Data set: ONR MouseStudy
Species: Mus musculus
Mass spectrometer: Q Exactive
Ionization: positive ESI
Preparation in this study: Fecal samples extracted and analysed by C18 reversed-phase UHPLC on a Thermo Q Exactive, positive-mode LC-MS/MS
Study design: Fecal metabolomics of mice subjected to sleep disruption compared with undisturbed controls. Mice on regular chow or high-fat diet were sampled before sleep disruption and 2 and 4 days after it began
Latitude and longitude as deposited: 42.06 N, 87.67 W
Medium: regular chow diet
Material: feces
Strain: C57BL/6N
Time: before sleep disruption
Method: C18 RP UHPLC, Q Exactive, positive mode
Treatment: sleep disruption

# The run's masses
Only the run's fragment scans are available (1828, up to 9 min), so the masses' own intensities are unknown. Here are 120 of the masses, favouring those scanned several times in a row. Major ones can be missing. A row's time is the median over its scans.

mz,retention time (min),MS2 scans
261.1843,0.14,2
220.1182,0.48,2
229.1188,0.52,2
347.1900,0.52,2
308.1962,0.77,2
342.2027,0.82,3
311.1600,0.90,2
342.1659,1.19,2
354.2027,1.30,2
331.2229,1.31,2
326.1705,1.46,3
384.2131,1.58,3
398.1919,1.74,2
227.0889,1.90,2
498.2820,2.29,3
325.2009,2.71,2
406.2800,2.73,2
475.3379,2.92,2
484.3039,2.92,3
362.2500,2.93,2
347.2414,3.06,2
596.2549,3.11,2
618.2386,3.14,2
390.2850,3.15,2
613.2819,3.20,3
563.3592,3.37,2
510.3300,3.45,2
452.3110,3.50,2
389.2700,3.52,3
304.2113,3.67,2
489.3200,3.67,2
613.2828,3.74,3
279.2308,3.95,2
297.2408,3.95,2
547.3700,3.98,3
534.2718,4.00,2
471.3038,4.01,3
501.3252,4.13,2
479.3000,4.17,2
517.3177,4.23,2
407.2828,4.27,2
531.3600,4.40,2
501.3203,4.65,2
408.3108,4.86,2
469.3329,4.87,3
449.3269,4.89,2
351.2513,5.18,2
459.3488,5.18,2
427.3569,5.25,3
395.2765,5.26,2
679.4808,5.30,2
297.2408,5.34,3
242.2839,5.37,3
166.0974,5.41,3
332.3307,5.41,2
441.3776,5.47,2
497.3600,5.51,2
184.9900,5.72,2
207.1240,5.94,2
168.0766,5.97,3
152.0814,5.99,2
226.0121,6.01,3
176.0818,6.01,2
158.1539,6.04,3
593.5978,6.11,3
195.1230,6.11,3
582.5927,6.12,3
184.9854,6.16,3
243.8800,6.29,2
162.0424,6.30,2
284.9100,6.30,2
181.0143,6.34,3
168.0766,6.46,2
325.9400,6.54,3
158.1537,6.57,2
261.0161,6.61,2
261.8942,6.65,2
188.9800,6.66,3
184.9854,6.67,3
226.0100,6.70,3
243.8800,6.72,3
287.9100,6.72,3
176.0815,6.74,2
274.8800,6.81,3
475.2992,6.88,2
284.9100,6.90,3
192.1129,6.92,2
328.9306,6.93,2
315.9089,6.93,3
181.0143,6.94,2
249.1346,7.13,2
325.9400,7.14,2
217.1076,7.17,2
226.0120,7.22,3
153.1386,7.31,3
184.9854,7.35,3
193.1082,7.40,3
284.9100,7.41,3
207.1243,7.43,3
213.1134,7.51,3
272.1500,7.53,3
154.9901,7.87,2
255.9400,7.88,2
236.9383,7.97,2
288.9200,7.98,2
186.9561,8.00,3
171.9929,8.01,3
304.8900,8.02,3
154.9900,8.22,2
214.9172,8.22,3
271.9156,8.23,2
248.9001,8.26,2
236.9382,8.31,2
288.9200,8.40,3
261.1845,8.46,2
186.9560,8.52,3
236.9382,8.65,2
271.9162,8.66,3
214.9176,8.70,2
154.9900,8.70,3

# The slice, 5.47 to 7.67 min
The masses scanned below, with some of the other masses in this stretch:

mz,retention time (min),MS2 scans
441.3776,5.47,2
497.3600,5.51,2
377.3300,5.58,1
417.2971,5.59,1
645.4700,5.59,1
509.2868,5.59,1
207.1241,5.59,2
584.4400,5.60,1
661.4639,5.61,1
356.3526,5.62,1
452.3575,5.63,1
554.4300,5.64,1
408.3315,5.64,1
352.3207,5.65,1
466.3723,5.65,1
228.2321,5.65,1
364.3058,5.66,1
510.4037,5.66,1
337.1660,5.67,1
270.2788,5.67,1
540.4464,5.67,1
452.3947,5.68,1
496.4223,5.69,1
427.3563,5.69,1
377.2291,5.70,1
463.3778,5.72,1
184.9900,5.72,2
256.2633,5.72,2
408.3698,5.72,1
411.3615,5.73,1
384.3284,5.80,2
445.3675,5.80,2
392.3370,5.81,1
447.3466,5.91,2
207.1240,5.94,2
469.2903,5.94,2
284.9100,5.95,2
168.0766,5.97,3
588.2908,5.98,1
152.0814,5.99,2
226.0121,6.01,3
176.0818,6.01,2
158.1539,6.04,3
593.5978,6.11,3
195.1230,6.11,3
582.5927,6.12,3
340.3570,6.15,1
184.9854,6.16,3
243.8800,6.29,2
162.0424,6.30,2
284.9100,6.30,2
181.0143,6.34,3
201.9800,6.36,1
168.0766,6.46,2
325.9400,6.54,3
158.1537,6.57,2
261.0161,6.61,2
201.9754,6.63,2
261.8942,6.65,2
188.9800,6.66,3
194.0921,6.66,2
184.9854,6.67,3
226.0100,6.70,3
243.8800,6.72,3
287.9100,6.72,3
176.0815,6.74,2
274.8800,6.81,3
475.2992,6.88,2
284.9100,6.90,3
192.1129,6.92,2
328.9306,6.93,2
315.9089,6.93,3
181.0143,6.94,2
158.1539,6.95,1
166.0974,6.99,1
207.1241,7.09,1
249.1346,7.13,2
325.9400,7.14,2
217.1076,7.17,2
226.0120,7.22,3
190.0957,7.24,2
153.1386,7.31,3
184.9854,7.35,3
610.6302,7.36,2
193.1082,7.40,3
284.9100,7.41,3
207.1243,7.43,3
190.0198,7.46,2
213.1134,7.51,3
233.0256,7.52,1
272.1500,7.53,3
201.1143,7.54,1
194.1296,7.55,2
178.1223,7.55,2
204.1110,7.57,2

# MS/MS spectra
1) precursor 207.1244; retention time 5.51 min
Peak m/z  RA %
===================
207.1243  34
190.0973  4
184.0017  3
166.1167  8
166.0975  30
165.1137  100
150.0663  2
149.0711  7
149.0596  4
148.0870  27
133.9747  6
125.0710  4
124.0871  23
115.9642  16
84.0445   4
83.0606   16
Likely formula C10H14N4O ([M+H]+, ion C10H15N4O+). (p = 0.79).
Peak formulas, by exact mass:
- 83.0606: C4H7N2+ (loss of C6H8N2O)
- 124.0871: C6H10N3+ (loss of C4H5NO)
- 125.0710: C6H9N2O+ (loss of C4H6N2)
- 148.0870: C8H10N3+ (loss of C2H5NO)
- 149.0711: C8H9N2O+ (loss of C2H6N2)
- 165.1137: C8H13N4+ (loss of C2H2O)
- 166.0975: C8H12N3O+ (loss of C2H3N)
- 190.0973: C10H12N3O+ (loss of NH3)
- 207.1243: precursor

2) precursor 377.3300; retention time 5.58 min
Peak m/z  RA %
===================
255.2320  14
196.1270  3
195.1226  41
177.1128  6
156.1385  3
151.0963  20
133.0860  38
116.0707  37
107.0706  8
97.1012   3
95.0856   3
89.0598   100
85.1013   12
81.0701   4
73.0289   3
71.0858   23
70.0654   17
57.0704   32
By mass alone: 116.0707 C5H10NO2+, 107.0706 C4H11O3+, 89.0598 C4H9O2+, 85.1013 C6H13+, 71.0858 C5H11+, 70.0654 C4H8N+, 57.0704 C4H9+. Often a marker: 89.0598 (polyethylene glycol unit), 70.0654 (proline immonium); isomers are possible.

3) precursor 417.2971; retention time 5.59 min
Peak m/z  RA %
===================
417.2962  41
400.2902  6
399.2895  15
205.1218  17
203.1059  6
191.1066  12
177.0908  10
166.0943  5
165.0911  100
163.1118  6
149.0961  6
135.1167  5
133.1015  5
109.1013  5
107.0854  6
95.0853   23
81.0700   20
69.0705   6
Likely formula C26H40O4 ([M+H]+, ion C26H41O4+). (p = 0.74).
Peak formulas, by exact mass:
- 69.0705: C5H9+
- 81.0700: C6H9+
- 95.0853: C7H11+
- 107.0854: C8H11+
- 109.1013: C8H13+
- 133.1015: C10H13+
- 135.1167: C10H15+
- 149.0961: C10H13O+
- 163.1118: C11H15O+
- 165.0911: C10H13O2+
- 177.0908: C11H13O2+
- 191.1066: C12H15O2+
- 203.1059: C13H15O2+
- 205.1218: C13H17O2+
- 399.2895: C26H39O3+ (loss of H2O)
- 417.2962: precursor

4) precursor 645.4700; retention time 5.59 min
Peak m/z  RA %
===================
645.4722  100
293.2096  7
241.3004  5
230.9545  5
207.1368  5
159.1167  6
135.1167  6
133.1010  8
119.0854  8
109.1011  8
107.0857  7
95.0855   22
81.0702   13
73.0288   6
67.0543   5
Ion formula probably C37H66NaO7+. (p = 0.55).
Peak formulas, by exact mass:
- 67.0543: C5H7+
- 73.0288: C3H5O2+
- 81.0702: C6H9+
- 95.0855: C7H11+
- 107.0857: C8H11+
- 109.1011: C8H13+
- 119.0854: C9H11+
- 133.1010: C10H13+
- 135.1167: C10H15+
- 159.1167: C12H15+
- 645.4722: precursor
Structure candidates for C37H66O7 [M+Na]+, most likely first:
- Bullatacin, CCCCCCCCCCC(O)C1CCC(C2CCC(C(O)CCCCCCCCCCC(O)CC3=CC(C)OC3=O)O2)O1 0.17
- Squamocin, CCCCCCC(O)CCCC(O)C1CCC(C2CCC(C(O)CCCCCCCCCCCCC3=CC(C)OC3=O)O2)O1 0.04
- other 0.79

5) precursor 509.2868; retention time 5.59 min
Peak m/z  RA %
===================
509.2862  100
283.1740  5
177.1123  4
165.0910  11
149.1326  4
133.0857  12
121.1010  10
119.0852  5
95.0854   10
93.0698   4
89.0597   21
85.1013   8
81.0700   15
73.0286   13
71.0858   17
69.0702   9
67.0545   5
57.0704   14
Likely formula C29H42O6 ([M+Na]+, ion C29H42NaO6+). This ion alone may not settle the call. (p = 0.73).
Peak formulas, by exact mass:
- 57.0704: C4H9+
- 67.0545: C5H7+
- 69.0702: C5H9+
- 71.0858: C5H11+
- 73.0286: C3H5O2+
- 81.0700: C6H9+
- 85.1013: C6H13+
- 93.0698: C7H9+
- 95.0854: C7H11+
- 119.0852: C9H11+
- 149.1326: C11H17+
- 165.0910: C10H13O2+
- 509.2862: precursor

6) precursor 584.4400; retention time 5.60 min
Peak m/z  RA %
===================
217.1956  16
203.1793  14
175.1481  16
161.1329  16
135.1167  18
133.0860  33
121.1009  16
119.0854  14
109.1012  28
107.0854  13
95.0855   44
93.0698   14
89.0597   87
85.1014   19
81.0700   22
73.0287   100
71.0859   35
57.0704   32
Likely formula C29H58O10 ([M+NH4]+, ion C29H62NO10+). (p = 0.90). Likely class: Carboxylic acids and derivatives. A better scan would help confirm this.
Peak formulas, by exact mass:
- 57.0704: C4H9+
- 71.0859: C5H11+
- 73.0287: C3H5O2+
- 81.0700: C6H9+
- 85.1014: C6H13+
- 89.0597: C4H9O2+
- 93.0698: C7H9+
- 95.0855: C7H11+
- 107.0854: C8H11+
- 109.1012: C8H13+
- 119.0854: C9H11+
- 133.0860: C6H13O3+
- 135.1167: C10H15+
- 161.1329: C12H17+
- 175.1481: C13H19+
- 203.1793: C15H23+
- 217.1956: C16H25+
Structure candidates for C29H58O10 [M+NH4]+, most likely first:
- CCCCCCCCCCCC1OCC(COCCOCCOCCOCCOCCOCCOCCO)O1 0.06
- CCCCCCCCCCCCOCCOCCOCCOCCOCCOCCOCCOCCOC=O (in silico) 0.05
- CCCCCCCCCCOCCOCCOCCOCCOCCOCCOCCOCCC(=O)OCC 0.03
- other 0.86

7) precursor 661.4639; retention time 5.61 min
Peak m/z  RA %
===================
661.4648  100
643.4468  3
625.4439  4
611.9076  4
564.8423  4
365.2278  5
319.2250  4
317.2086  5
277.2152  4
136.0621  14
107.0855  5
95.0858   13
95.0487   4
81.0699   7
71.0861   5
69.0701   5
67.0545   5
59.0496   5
Ion formula probably C37H66NaO8+. This ion alone may not settle the call. (p = 0.73).
Peak formulas, by exact mass:
- 59.0496: C3H7O+
- 67.0545: C5H7+
- 69.0701: C5H9+
- 71.0861: C5H11+
- 81.0699: C6H9+
- 95.0487: C6H7O+
- 95.0858: C7H11+
- 107.0855: C8H11+
- 317.2086: C18H30NaO3+
- 365.2278: C19H34NaO5+
- 661.4648: precursor

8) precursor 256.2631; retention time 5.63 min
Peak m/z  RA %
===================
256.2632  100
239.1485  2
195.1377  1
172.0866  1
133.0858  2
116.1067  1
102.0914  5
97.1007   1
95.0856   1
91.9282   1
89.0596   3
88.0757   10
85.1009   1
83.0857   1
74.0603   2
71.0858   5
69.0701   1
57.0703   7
Likely Palmitamide, CCCCCCCCCCCCCCCC(N)=O or a close isomer (C16H33NO, [M+H]+). (p = 0.84). Likely class: Fatty Acyls.
Peak formulas, by exact mass:
- 57.0703: C4H9+ (loss of C12H25NO)
- 69.0701: C5H9+ (loss of C11H25NO)
- 71.0858: C5H11+ (loss of C11H23NO)
- 74.0603: C3H8NO+ (loss of C13H26)
- 83.0857: C6H11+ (loss of C10H23NO)
- 85.1009: C6H13+ (loss of C10H21NO)
- 88.0757: C4H10NO+ (loss of C12H24)
- 95.0856: C7H11+
- 97.1007: C7H13+ (loss of C9H21NO)
- 102.0914: C5H12NO+ (loss of C11H22)
- 116.1067: C6H14NO+ (loss of C10H20)
- 256.2632: precursor

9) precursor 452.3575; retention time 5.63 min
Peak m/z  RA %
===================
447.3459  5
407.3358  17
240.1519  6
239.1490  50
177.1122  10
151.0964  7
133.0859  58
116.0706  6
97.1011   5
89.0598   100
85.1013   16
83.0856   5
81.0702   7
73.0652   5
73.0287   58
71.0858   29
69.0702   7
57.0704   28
Likely formula C23H46O7 ([M+NH4]+, ion C23H50NO7+). (p = 0.85). Likely class: Carboxylic acids and derivatives.
Peak formulas, by exact mass:
- 57.0704: C4H9+
- 69.0702: C5H9+
- 71.0858: C5H11+
- 73.0287: C3H5O2+
- 73.0652: C4H9O+
- 81.0702: C6H9+
- 83.0856: C6H11+
- 85.1013: C6H13+
- 89.0598: C4H9O2+
- 97.1011: C7H13+
- 133.0859: C6H13O3+
- 151.0964: C6H15O4+
- 177.1122: C8H17O4+
- 239.1490: C10H23O6+
- 407.3358: C22H47O6+ (loss of CH3NO)
Structure candidates for C23H46O7 [M+NH4]+, most likely first:
- CCCCCCCCCCCCOCCOCCOCCOCCOCCOC=O (in silico) 0.09
- C=CCCCCCCCCCOCCOCCOCCOCCOCCOCCO 0.07
- other 0.84

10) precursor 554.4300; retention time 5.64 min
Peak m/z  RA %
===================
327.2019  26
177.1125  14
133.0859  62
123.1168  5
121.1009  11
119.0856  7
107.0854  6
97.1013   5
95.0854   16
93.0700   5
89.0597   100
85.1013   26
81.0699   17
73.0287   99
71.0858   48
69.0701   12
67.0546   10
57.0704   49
Ion formula probably C28H60NO9+. A better scan would help confirm this. (p = 0.63).
Peak formulas, by exact mass:
- 57.0704: C4H9+
- 67.0546: C5H7+
- 69.0701: C5H9+
- 71.0858: C5H11+
- 73.0287: C3H5O2+
- 81.0699: C6H9+
- 85.1013: C6H13+
- 89.0597: C4H9O2+
- 93.0700: C7H9+
- 95.0854: C7H11+
- 97.1013: C7H13+
- 107.0854: C8H11+
- 119.0856: C9H11+
- 123.1168: C9H15+
- 133.0859: C6H13O3+
- 177.1125: C8H17O4+
- 327.2019: C14H31O8+
Structure candidates for C28H56O9 [M+NH4]+, most likely first:
- CCCCCCCCCCCCCC(=O)OCCOCCOCCOCCOCCOCCOCCO 0.14
- other 0.86

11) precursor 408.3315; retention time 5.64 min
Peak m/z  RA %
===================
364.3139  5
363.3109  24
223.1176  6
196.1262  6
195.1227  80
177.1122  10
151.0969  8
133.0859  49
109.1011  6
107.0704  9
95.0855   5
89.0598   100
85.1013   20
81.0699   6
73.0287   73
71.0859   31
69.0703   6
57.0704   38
Tentatively 2-[2-[2-(2-dodecoxyethoxy)ethoxy]ethoxy]ethyl formate, CCCCCCCCCCCCOCCOCCOCCOCCOC=O or a related isomer (C21H42O6, [M+NH4]+). (p = 0.69). Likely class: Carboxylic acids and derivatives.
Peak formulas, by exact mass:
- 57.0704: C4H9+
- 69.0703: C5H9+
- 71.0859: C5H11+
- 73.0287: C3H5O2+
- 81.0699: C6H9+
- 85.1013: C6H13+
- 95.0855: C7H11+
- 107.0704: C4H11O3+
- 109.1011: C8H13+
- 151.0969: C6H15O4+
- 195.1227: C8H19O5+
- 223.1176: C9H19O6+ (loss of C12H27N)
- 363.3109: C20H43O5+ (loss of CH3NO)

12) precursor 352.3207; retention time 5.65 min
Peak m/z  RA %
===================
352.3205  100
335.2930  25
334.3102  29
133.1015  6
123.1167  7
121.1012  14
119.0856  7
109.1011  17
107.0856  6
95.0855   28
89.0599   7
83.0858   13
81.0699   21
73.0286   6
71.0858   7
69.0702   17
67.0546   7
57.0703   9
Likely formula C22H41NO2 ([M+H]+, ion C22H42NO2+). (p = 0.70).
Peak formulas, by exact mass:
- 57.0703: C4H9+
- 67.0546: C5H7+
- 69.0702: C5H9+
- 71.0858: C5H11+
- 73.0286: C3H5O2+
- 81.0699: C6H9+
- 83.0858: C6H11+
- 95.0855: C7H11+
- 107.0856: C8H11+
- 109.1011: C8H13+
- 119.0856: C9H11+
- 123.1167: C9H15+
- 133.1015: C10H13+
- 334.3102: C22H40NO+ (loss of H2O)
- 335.2930: C22H39O2+ (loss of NH3)
- 352.3205: precursor

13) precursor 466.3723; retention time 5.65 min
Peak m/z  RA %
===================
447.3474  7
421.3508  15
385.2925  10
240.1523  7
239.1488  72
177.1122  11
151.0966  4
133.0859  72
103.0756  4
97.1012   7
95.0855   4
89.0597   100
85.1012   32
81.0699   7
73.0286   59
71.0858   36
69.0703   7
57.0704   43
Likely formula C24H48O7 ([M+NH4]+, ion C24H52NO7+). (p = 0.83). Likely class: Carboxylic acids and derivatives. A better scan would help confirm this.
Peak formulas, by exact mass:
- 57.0704: C4H9+
- 69.0703: C5H9+
- 71.0858: C5H11+
- 73.0286: C3H5O2+
- 81.0699: C6H9+
- 85.1012: C6H13+
- 95.0855: C7H11+
- 97.1012: C7H13+
- 239.1488: C10H23O6+
- 385.2925: C22H41O5+
- 421.3508: C23H49O6+ (loss of CH3NO)
Structure candidates for C24H48O7 [M+NH4]+, most likely first:
- CCCCCCCCCCCCCC(=O)OCCOCCOCCOCCOCCO 0.06
- CCCCCCCCCCCCCOCCOCCOCCOCCOCCOC=O (in silico) 0.05
- CCCCCCCCCCCCOCCOCCOCCOCCOCCOC(C)=O 0.03
- other 0.86

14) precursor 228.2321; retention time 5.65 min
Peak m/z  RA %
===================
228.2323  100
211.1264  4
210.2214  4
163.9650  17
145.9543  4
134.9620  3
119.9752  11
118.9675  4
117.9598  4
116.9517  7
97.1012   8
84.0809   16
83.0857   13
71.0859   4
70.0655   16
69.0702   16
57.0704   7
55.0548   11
Likely formula C14H29NO ([M+H]+, ion C14H30NO+). (p = 0.89).
Peak formulas, by exact mass:
- 55.0548: C4H7+ (loss of C10H23NO)
- 57.0704: C4H9+ (loss of C10H21NO)
- 69.0702: C5H9+ (loss of C9H21NO)
- 70.0655: C4H8N+ (loss of C10H22O)
- 71.0859: C5H11+ (loss of C9H19NO)
- 83.0857: C6H11+ (loss of C8H19NO)
- 84.0809: C5H10N+ (loss of C9H20O)
- 97.1012: C7H13+ (loss of C7H17NO)
- 210.2214: C14H28N+ (loss of H2O)
- 228.2323: precursor

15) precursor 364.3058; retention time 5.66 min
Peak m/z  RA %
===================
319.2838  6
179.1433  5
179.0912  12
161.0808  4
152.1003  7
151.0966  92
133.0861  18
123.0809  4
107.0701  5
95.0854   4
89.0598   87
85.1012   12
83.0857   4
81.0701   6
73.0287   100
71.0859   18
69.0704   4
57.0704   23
Likely 2-[2-(2-dodecoxyethoxy)ethoxy]ethyl formate, CCCCCCCCCCCCOCCOCCOCCOC=O or a close isomer (C19H38O5, [M+NH4]+). (p = 0.71). Likely class: Carboxylic acids and derivatives.
Peak formulas, by exact mass:
- 57.0704: C4H9+
- 69.0704: C5H9+
- 71.0859: C5H11+
- 73.0287: C3H5O2+
- 81.0701: C6H9+
- 85.1012: C6H13+
- 95.0854: C7H11+
- 107.0701: C4H11O3+
- 151.0966: C6H15O4+
- 179.0912: C7H15O5+ (loss of C12H27N)
- 179.1433: C12H19O+
- 319.2838: C18H39O4+ (loss of CH3NO)

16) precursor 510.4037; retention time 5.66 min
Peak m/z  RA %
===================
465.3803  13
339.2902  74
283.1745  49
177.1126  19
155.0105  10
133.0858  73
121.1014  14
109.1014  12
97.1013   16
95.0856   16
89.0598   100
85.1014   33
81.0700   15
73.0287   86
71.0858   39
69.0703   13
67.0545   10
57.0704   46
Ion formula probably C26H56NO8+. (p = 0.58).
Peak formulas, by exact mass:
- 57.0704: C4H9+
- 67.0545: C5H7+
- 69.0703: C5H9+
- 71.0858: C5H11+
- 73.0287: C3H5O2+
- 81.0700: C6H9+
- 85.1014: C6H13+
- 89.0598: C4H9O2+
- 95.0856: C7H11+
- 97.1013: C7H13+
- 109.1014: C8H13+
- 133.0858: C6H13O3+
- 177.1126: C8H17O4+
- 283.1745: C12H27O7+
- 465.3803: C25H53O7+ (loss of CH3NO)

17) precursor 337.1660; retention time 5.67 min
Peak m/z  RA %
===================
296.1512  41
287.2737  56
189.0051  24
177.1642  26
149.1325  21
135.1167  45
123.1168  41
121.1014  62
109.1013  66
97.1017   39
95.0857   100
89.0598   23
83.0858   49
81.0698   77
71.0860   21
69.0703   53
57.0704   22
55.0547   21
By mass alone: 149.1325 C11H17+, 135.1167 C10H15+, 123.1168 C9H15+, 109.1013 C8H13+, 97.1017 C7H13+, 95.0857 C7H11+, 89.0598 C4H9O2+, 83.0858 C6H11+, 81.0698 C6H9+, 71.0860 C5H11+, 69.0703 C5H9+, 57.0704 C4H9+, 55.0547 C4H7+. Often a marker: 89.0598 (polyethylene glycol unit); isomers are possible. Candidate ion formulas, none certain: C19H21N4O2+ 0.27.

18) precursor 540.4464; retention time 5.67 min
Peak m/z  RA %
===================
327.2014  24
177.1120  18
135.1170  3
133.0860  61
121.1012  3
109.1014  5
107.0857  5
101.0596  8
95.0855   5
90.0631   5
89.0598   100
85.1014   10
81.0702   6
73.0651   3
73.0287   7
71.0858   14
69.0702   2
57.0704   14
Tentatively CCCCCCCCCCCCCCOCCOCCOCCOCCOCCOCCOCCO or a related isomer (C28H58O8, [M+NH4]+). (p = 0.57). Likely class: Organooxygen compounds.
Peak formulas, by exact mass:
- 57.0704: C4H9+
- 71.0858: C5H11+
- 73.0287: C3H5O2+
- 81.0702: C6H9+
- 85.1014: C6H13+
- 95.0855: C7H11+
- 101.0596: C5H9O2+
- 107.0857: C8H11+
- 109.1014: C8H13+
- 327.2014: C14H31O8+

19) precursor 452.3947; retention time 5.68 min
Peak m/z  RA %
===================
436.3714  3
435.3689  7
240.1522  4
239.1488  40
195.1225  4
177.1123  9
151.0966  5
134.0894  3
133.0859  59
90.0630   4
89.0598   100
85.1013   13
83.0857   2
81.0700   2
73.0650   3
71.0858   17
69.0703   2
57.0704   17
Tentatively CCCCCCCCCCCCCCOCCOCCOCCOCCOCCO or a related isomer (C24H50O6, [M+NH4]+). (p = 0.55). Likely class: Organooxygen compounds.
Peak formulas, by exact mass:
- 57.0704: C4H9+
- 71.0858: C5H11+
- 85.1013: C6H13+
- 151.0966: C6H15O4+
- 239.1488: C10H23O6+
- 435.3689: C24H51O6+ (loss of NH3)

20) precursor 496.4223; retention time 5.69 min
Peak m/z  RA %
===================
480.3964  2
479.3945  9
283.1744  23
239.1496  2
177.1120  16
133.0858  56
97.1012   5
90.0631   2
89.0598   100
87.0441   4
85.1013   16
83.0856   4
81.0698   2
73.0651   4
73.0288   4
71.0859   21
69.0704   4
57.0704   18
Tentatively 3,6,9,12,15,18-Hexaoxadotriacontan-1-ol, CCCCCCCCCCCCCCOCCOCCOCCOCCOCCOCCO or a related isomer (C26H54O7, [M+NH4]+). (p = 0.58). Likely class: Organooxygen compounds.
Peak formulas, by exact mass:
- 57.0704: C4H9+
- 69.0704: C5H9+
- 71.0859: C5H11+
- 73.0651: C4H9O+
- 85.1013: C6H13+
- 97.1012: C7H13+
- 283.1744: C12H27O7+
- 479.3945: C26H55O7+ (loss of NH3)

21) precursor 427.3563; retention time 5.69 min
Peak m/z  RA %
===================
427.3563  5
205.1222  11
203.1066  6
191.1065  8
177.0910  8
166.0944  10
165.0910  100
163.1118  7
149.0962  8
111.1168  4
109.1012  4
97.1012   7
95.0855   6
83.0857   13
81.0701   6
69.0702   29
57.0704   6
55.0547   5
Likely formula C29H46O2 ([M+H]+, ion C29H47O2+). (p = 0.84). Likely class: Prenol lipids.
Peak formulas, by exact mass:
- 55.0547: C4H7+
- 57.0704: C4H9+
- 69.0702: C5H9+
- 81.0701: C6H9+
- 83.0857: C6H11+
- 95.0855: C7H11+
- 97.1012: C7H13+
- 109.1012: C8H13+
- 111.1168: C8H15+
- 149.0962: C10H13O+
- 163.1118: C11H15O+
- 165.0910: C10H13O2+
- 177.0910: C11H13O2+
- 191.1065: C12H15O2+
- 203.1066: C13H15O2+
- 205.1222: C13H17O2+
- 427.3563: precursor
Structure candidates for C29H46O2 [M+H]+, most likely first:
- CC(C)=CCCC(C)=CCCC(C)CCCC1(C)CCc2c(C)c(O)c(C)c(C)c2O1 0.49
- other 0.51

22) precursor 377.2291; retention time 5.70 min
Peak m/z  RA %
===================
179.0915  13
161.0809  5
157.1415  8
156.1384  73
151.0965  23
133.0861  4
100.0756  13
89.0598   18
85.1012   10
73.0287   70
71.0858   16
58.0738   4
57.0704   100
By mass alone: 89.0598 C4H9O2+, 85.1012 C6H13+, 73.0287 C3H5O2+, 71.0858 C5H11+, 57.0704 C4H9+. Often a marker: 89.0598 (polyethylene glycol unit); isomers are possible. Candidate ion formulas, none certain: C17H33N2O7+ 0.21.

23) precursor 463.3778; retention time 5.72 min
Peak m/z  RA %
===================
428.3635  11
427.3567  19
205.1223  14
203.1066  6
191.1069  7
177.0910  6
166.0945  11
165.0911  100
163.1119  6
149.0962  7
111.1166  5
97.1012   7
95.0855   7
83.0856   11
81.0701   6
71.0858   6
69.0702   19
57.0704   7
Tentatively Cc1c(C)c2c(c(C)c1O)CCC(C)(CCCC(C)CCCC(C)(O)CCCC(C)(C)O)O2 or a related isomer (C29H50O4, [M+H]+). (p = 0.51). Likely class: Prenol lipids.
Peak formulas, by exact mass:
- 57.0704: C4H9+
- 69.0702: C5H9+
- 71.0858: C5H11+
- 81.0701: C6H9+
- 83.0856: C6H11+
- 95.0855: C7H11+
- 97.1012: C7H13+
- 111.1166: C8H15+
- 149.0962: C10H13O+
- 163.1119: C11H15O+
- 165.0911: C10H13O2+
- 177.0910: C11H13O2+
- 191.1069: C12H15O2+
- 203.1066: C13H15O2+
- 205.1223: C13H17O2+
- 427.3567: C29H47O2+ (loss of 2 H2O)
- 428.3635: C29H48O2+•
Structure candidates for C29H50O4 [M+H]+, most likely first:
- Cc1c(C)c2c(c(C)c1O)CCC(C)(CCCC(C)CCCC(C)(O)CCCC(C)(C)O)O2 0.15
- Cc1c(C)c2c(c(C)c1O)CCC(C)(CCCC(C)CC(O)CC(C)CCCC(C)(C)O)O2 0.05
- other 0.80

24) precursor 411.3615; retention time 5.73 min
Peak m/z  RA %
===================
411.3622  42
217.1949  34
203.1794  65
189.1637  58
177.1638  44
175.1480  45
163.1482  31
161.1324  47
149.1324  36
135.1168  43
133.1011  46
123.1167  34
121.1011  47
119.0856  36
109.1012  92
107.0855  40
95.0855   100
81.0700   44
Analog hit: Beta-Boswellic acid | CC1CCC2(C)CCC3(C)C(=CCC4C5(C)CCC(O)C(C)(C(=O)O)C5CCC43C)C2C1C | [M+H-H2O]+ | delta -27.9949 | -CO. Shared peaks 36, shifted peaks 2. That gives C29H47O+. The scaffold is a hypothesis.
Peak formulas, by exact mass:
- 81.0700: C6H9+
- 95.0855: C7H11+
- 107.0855: C8H11+
- 109.1012: C8H13+
- 119.0856: C9H11+
- 123.1167: C9H15+
- 133.1011: C10H13+
- 135.1168: C10H15+
- 149.1324: C11H17+
- 161.1324: C12H17+
- 163.1482: C12H19+
- 175.1480: C13H19+
- 177.1638: C13H21+
- 189.1637: C14H21+
- 203.1794: C15H23+
- 217.1949: C16H25+ (loss of C13H22O)
- 411.3622: precursor

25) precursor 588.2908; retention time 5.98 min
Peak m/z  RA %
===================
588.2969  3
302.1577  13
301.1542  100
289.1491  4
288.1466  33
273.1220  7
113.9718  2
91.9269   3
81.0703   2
No annotation.

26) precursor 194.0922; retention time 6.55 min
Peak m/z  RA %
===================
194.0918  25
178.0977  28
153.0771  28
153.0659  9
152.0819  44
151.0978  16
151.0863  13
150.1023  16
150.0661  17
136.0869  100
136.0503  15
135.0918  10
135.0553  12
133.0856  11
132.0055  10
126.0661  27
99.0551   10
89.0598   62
The ion is C9H12N3O2+. (p = 0.98).
Peak formulas, by exact mass:
- 99.0551: C4H7N2O+ (loss of C5H5NO)
- 126.0661: C5H8N3O+ (loss of C4H4O)
- 135.0553: C7H7N2O+ (loss of C2H5NO)
- 135.0918: C8H11N2+ (loss of CHNO2)
- 136.0503: C6H6N3O+ (loss of C3H6O)
- 136.0869: C7H10N3+ (loss of C2H2O2)
- 150.0661: C7H8N3O+ (loss of C2H4O)
- 150.1023: C8H12N3+ (loss of CO2)
- 151.0863: C8H11N2O+ (loss of HNCO)
- 152.0819: C7H10N3O+ (loss of C2H2O)
- 153.0659: C7H9N2O2+ (loss of C2H3N)
- 194.0918: precursor

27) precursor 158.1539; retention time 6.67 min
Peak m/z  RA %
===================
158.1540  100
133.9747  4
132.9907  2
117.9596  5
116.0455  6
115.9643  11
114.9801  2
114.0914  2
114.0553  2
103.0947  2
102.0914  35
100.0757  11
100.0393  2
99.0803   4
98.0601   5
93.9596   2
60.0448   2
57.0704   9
Likely formula C9H19NO ([M+H]+, ion C9H20NO+). (p = 0.93).
Peak formulas, by exact mass:
- 57.0704: C4H9+ (loss of C5H11NO)
- 60.0448: C2H6NO+ (loss of C7H14)
- 99.0803: C6H11O+ (loss of C3H9N)
- 100.0757: C5H10NO+ (loss of C4H10)
- 102.0914: C5H12NO+ (loss of C4H8)
- 114.0914: C6H12NO+ (loss of C3H8)
- 158.1540: precursor

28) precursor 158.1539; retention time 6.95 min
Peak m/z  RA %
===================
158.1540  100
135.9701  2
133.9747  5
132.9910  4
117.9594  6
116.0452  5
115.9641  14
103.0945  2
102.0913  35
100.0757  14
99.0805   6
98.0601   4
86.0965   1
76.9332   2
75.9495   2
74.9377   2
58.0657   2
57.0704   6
Likely formula C9H19NO ([M+H]+, ion C9H20NO+). (p = 0.93).
Peak formulas, by exact mass:
- 57.0704: C4H9+ (loss of C5H11NO)
- 58.0657: C3H8N+ (loss of C6H12O)
- 86.0965: C5H12N+ (loss of C4H8O)
- 99.0805: C6H11O+ (loss of C3H9N)
- 100.0757: C5H10NO+ (loss of C4H10)
- 102.0913: C5H12NO+ (loss of C4H8)
- 158.1540: precursor

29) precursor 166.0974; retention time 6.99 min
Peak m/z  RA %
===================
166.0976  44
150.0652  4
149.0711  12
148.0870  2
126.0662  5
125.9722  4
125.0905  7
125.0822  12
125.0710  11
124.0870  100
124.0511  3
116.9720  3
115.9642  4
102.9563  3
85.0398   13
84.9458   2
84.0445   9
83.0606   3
The ion is C8H12N3O+. (p = 0.99).
Peak formulas, by exact mass:
- 84.0445: C4H6NO+ (loss of C4H6N2)
- 85.0398: C3H5N2O+ (loss of C5H7N)
- 124.0870: C6H10N3+ (loss of C2H2O)
- 125.0710: C6H9N2O+ (loss of C2H3N)
- 126.0662: C5H8N3O+ (loss of C3H4)
- 149.0711: C8H9N2O+ (loss of NH3)
- 166.0976: precursor

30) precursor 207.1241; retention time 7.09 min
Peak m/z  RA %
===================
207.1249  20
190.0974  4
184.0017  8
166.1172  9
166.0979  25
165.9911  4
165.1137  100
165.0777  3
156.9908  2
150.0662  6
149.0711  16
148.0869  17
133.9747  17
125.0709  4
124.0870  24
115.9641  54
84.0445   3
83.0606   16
The ion is C10H15N4O+. (p = 0.95).
Peak formulas, by exact mass:
- 83.0606: C4H7N2+ (loss of C6H8N2O)
- 124.0870: C6H10N3+ (loss of C4H5NO)
- 148.0869: C8H10N3+ (loss of C2H5NO)
- 149.0711: C8H9N2O+ (loss of C2H6N2)
- 150.0662: C7H8N3O+ (loss of C3H7N)
- 165.1137: C8H13N4+ (loss of C2H2O)
- 166.0979: C8H12N3O+ (loss of C2H3N)
- 207.1249: precursor

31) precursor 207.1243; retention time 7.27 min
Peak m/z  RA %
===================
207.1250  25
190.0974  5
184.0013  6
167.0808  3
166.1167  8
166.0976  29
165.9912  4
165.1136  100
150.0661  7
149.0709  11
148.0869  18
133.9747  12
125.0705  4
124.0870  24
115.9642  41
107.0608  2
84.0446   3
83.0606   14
The ion is C10H15N4O+. (p = 0.95).
Peak formulas, by exact mass:
- 83.0606: C4H7N2+ (loss of C6H8N2O)
- 124.0870: C6H10N3+ (loss of C4H5NO)
- 125.0705: C6H9N2O+ (loss of C4H6N2)
- 148.0869: C8H10N3+ (loss of C2H5NO)
- 149.0709: C8H9N2O+ (loss of C2H6N2)
- 150.0661: C7H8N3O+ (loss of C3H7N)
- 165.1136: C8H13N4+ (loss of C2H2O)
- 166.0976: C8H12N3O+ (loss of C2H3N)
- 190.0974: C10H12N3O+ (loss of NH3)
- 207.1250: precursor

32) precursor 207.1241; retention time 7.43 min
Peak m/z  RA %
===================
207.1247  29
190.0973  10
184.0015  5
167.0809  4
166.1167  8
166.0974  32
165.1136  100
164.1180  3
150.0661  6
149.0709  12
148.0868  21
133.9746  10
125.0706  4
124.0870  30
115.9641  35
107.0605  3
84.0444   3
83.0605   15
The ion is C10H15N4O+. (p = 0.95).
Peak formulas, by exact mass:
- 83.0605: C4H7N2+ (loss of C6H8N2O)
- 124.0870: C6H10N3+ (loss of C4H5NO)
- 125.0706: C6H9N2O+ (loss of C4H6N2)
- 148.0868: C8H10N3+ (loss of C2H5NO)
- 149.0709: C8H9N2O+ (loss of C2H6N2)
- 150.0661: C7H8N3O+ (loss of C3H7N)
- 165.1136: C8H13N4+ (loss of C2H2O)
- 166.0974: C8H12N3O+ (loss of C2H3N)
- 190.0973: C10H12N3O+ (loss of NH3)
- 207.1247: precursor

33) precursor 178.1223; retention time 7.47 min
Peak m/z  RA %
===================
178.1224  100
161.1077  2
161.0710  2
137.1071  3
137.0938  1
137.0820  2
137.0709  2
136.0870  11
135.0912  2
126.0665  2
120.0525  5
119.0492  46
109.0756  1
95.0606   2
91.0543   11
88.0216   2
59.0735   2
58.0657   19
The ion is C11H16NO+. (p = 1.00).
Peak formulas, by exact mass:
- 58.0657: C3H8N+ (loss of C8H8O)
- 91.0543: C7H7+ (loss of C4H9NO)
- 119.0492: C8H7O+ (loss of C3H9N)
- 178.1224: precursor
Structure candidates for C11H16NO [M]+, most likely first:
- (2-formylphenyl)methyl-trimethylazanium, C[N+](C)(C)Cc1ccccc1C=O 0.08
- (3-formylphenyl)methyl-trimethylazanium, C[N+](C)(C)Cc1cccc(C=O)c1 0.05
- other 0.87

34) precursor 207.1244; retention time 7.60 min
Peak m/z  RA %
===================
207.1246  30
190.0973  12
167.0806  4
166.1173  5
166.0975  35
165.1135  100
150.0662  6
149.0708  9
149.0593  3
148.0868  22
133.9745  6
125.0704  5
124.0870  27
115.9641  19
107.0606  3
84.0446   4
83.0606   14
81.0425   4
The ion is C10H15N4O+. (p = 1.00).
Peak formulas, by exact mass:
- 83.0606: C4H7N2+ (loss of C6H8N2O)
- 124.0870: C6H10N3+ (loss of C4H5NO)
- 125.0704: C6H9N2O+ (loss of C4H6N2)
- 148.0868: C8H10N3+ (loss of C2H5NO)
- 149.0708: C8H9N2O+ (loss of C2H6N2)
- 150.0662: C7H8N3O+ (loss of C3H7N)
- 165.1135: C8H13N4+ (loss of C2H2O)
- 166.0975: C8H12N3O+ (loss of C2H3N)
- 190.0973: C10H12N3O+ (loss of NH3)
- 207.1246: precursor

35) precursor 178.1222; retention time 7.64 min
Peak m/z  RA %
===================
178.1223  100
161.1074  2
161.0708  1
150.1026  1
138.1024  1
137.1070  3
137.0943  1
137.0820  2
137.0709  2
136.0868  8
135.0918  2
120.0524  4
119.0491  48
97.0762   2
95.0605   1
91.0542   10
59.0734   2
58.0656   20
The ion is C11H16NO+. (p = 1.00).
Peak formulas, by exact mass:
- 58.0656: C3H8N+ (loss of C8H8O)
- 91.0542: C7H7+ (loss of C4H9NO)
- 119.0491: C8H7O+ (loss of C3H9N)
- 178.1223: precursor
Structure candidates for C11H16NO [M]+, most likely first:
- (2-formylphenyl)methyl-trimethylazanium, C[N+](C)(C)Cc1ccccc1C=O 0.08
- (3-formylphenyl)methyl-trimethylazanium, C[N+](C)(C)Cc1cccc(C=O)c1 0.05
- other 0.87

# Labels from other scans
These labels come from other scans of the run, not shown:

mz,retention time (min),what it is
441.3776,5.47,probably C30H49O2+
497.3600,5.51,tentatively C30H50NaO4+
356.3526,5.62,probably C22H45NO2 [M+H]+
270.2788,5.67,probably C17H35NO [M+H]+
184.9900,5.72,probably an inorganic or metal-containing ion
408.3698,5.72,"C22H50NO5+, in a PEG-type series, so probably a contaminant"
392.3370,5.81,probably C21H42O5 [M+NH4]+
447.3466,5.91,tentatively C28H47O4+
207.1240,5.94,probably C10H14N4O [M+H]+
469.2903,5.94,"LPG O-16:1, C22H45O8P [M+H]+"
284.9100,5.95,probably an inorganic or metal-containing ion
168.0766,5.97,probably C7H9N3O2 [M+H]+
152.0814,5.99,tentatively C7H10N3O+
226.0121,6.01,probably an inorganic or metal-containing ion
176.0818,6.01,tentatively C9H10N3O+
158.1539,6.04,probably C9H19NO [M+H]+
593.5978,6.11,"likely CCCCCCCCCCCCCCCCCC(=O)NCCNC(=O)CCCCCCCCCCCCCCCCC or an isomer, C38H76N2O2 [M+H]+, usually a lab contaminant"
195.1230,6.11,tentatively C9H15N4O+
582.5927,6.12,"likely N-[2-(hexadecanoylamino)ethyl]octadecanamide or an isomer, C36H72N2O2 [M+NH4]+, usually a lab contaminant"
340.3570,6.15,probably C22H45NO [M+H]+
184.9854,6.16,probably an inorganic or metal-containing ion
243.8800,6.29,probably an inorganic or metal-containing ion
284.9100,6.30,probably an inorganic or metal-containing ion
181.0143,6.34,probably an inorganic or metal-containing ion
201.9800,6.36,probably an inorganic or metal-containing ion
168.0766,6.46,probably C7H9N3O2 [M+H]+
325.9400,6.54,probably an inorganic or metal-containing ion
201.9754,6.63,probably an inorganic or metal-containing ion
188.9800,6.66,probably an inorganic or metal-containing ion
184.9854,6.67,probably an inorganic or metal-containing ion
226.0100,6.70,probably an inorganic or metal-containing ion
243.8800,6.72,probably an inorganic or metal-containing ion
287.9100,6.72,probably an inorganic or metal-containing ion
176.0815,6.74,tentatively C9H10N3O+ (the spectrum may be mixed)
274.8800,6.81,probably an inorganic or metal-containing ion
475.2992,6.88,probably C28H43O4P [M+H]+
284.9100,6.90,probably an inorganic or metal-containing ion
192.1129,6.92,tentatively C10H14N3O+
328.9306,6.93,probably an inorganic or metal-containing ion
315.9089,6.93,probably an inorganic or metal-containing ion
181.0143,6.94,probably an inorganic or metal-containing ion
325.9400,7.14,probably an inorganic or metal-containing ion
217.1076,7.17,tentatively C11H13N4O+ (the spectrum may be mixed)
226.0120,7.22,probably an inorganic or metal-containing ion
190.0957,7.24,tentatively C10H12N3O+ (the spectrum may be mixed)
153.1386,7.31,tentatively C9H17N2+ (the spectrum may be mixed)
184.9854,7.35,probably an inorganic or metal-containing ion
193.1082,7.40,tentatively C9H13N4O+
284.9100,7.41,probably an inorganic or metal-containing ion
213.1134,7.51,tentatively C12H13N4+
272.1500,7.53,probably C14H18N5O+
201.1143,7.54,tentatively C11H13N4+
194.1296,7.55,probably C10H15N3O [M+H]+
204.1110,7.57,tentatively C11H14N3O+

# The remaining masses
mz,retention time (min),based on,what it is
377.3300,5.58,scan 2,unknown
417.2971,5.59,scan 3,probably C26H40O4 [M+H]+
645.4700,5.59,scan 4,tentatively C37H66NaO7+
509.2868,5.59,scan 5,probably C29H42O6 [M+Na]+
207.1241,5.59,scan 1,probably C10H14N4O [M+H]+
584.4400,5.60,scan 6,probably C29H58O10 [M+NH4]+
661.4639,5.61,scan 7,tentatively C37H66NaO8+
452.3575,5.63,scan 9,probably C23H46O7 [M+NH4]+
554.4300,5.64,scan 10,tentatively C28H60NO9+
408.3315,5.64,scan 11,"tentatively 2-[2-[2-(2-dodecoxyethoxy)ethoxy]ethoxy]ethyl formate or an isomer, C21H42O6 [M+NH4]+, usually a lab contaminant"
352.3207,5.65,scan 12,probably C22H41NO2 [M+H]+
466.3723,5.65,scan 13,probably C24H48O7 [M+NH4]+
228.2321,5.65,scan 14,probably C14H29NO [M+H]+
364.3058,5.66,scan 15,"likely 2-[2-(2-dodecoxyethoxy)ethoxy]ethyl formate or an isomer, C19H38O5 [M+NH4]+, usually a lab contaminant"
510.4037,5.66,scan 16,tentatively C26H56NO8+
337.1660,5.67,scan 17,unknown
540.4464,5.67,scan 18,"tentatively CCCCCCCCCCCCCCOCCOCCOCCOCCOCCOCCOCCO or an isomer, C28H58O8 [M+NH4]+, usually a lab contaminant"
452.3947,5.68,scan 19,"tentatively CCCCCCCCCCCCCCOCCOCCOCCOCCOCCO or an isomer, C24H50O6 [M+NH4]+, usually a lab contaminant"
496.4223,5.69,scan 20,"tentatively 3,6,9,12,15,18-Hexaoxadotriacontan-1-ol or an isomer, C26H54O7 [M+NH4]+, usually a lab contaminant"
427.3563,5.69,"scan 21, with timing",probably [M+H-2H2O]+ of the molecule that gives 463.3778 (C29H50O4)
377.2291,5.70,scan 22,unknown
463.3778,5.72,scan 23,"tentatively Cc1c(C)c2c(c(C)c1O)CCC(C)(CCCC(C)CCCC(C)(O)CCCC(C)(C)O)O2 or an isomer, C29H50O4 [M+H]+"
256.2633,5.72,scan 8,"likely Palmitamide or an isomer, C16H33NO [M+H]+, usually a lab contaminant"
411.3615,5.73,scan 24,C29H47O+
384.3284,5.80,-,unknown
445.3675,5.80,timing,probably [M+H-H2O]+ of the molecule that gives 463.3778 (C29H50O4)
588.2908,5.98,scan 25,unknown
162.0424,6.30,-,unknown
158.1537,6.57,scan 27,probably C9H19NO [M+H]+
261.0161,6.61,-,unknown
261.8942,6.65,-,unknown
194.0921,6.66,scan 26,C9H12N3O2+
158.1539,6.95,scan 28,probably C9H19NO [M+H]+
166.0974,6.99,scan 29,C8H12N3O+
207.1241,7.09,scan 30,C10H15N4O+
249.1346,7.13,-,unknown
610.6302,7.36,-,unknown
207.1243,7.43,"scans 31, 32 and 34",C10H15N4O+
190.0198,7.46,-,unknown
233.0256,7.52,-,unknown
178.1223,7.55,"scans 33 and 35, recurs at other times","C11H16NO+ (perhaps background, or a peak's tail)"

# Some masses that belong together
- At 5.72 min, 3 masses probably come from one molecule, tentatively Cc1c(C)c2c(c(C)c1O)CCC(C)(CCCC(C)CCCC(C)(O)CCCC(C)(C)O)O2 or an isomer (C29H50O4): 463.3778 [M+H]+, 445.3675 [M+H-H2O]+ and 427.3563 [M+H-2H2O]+.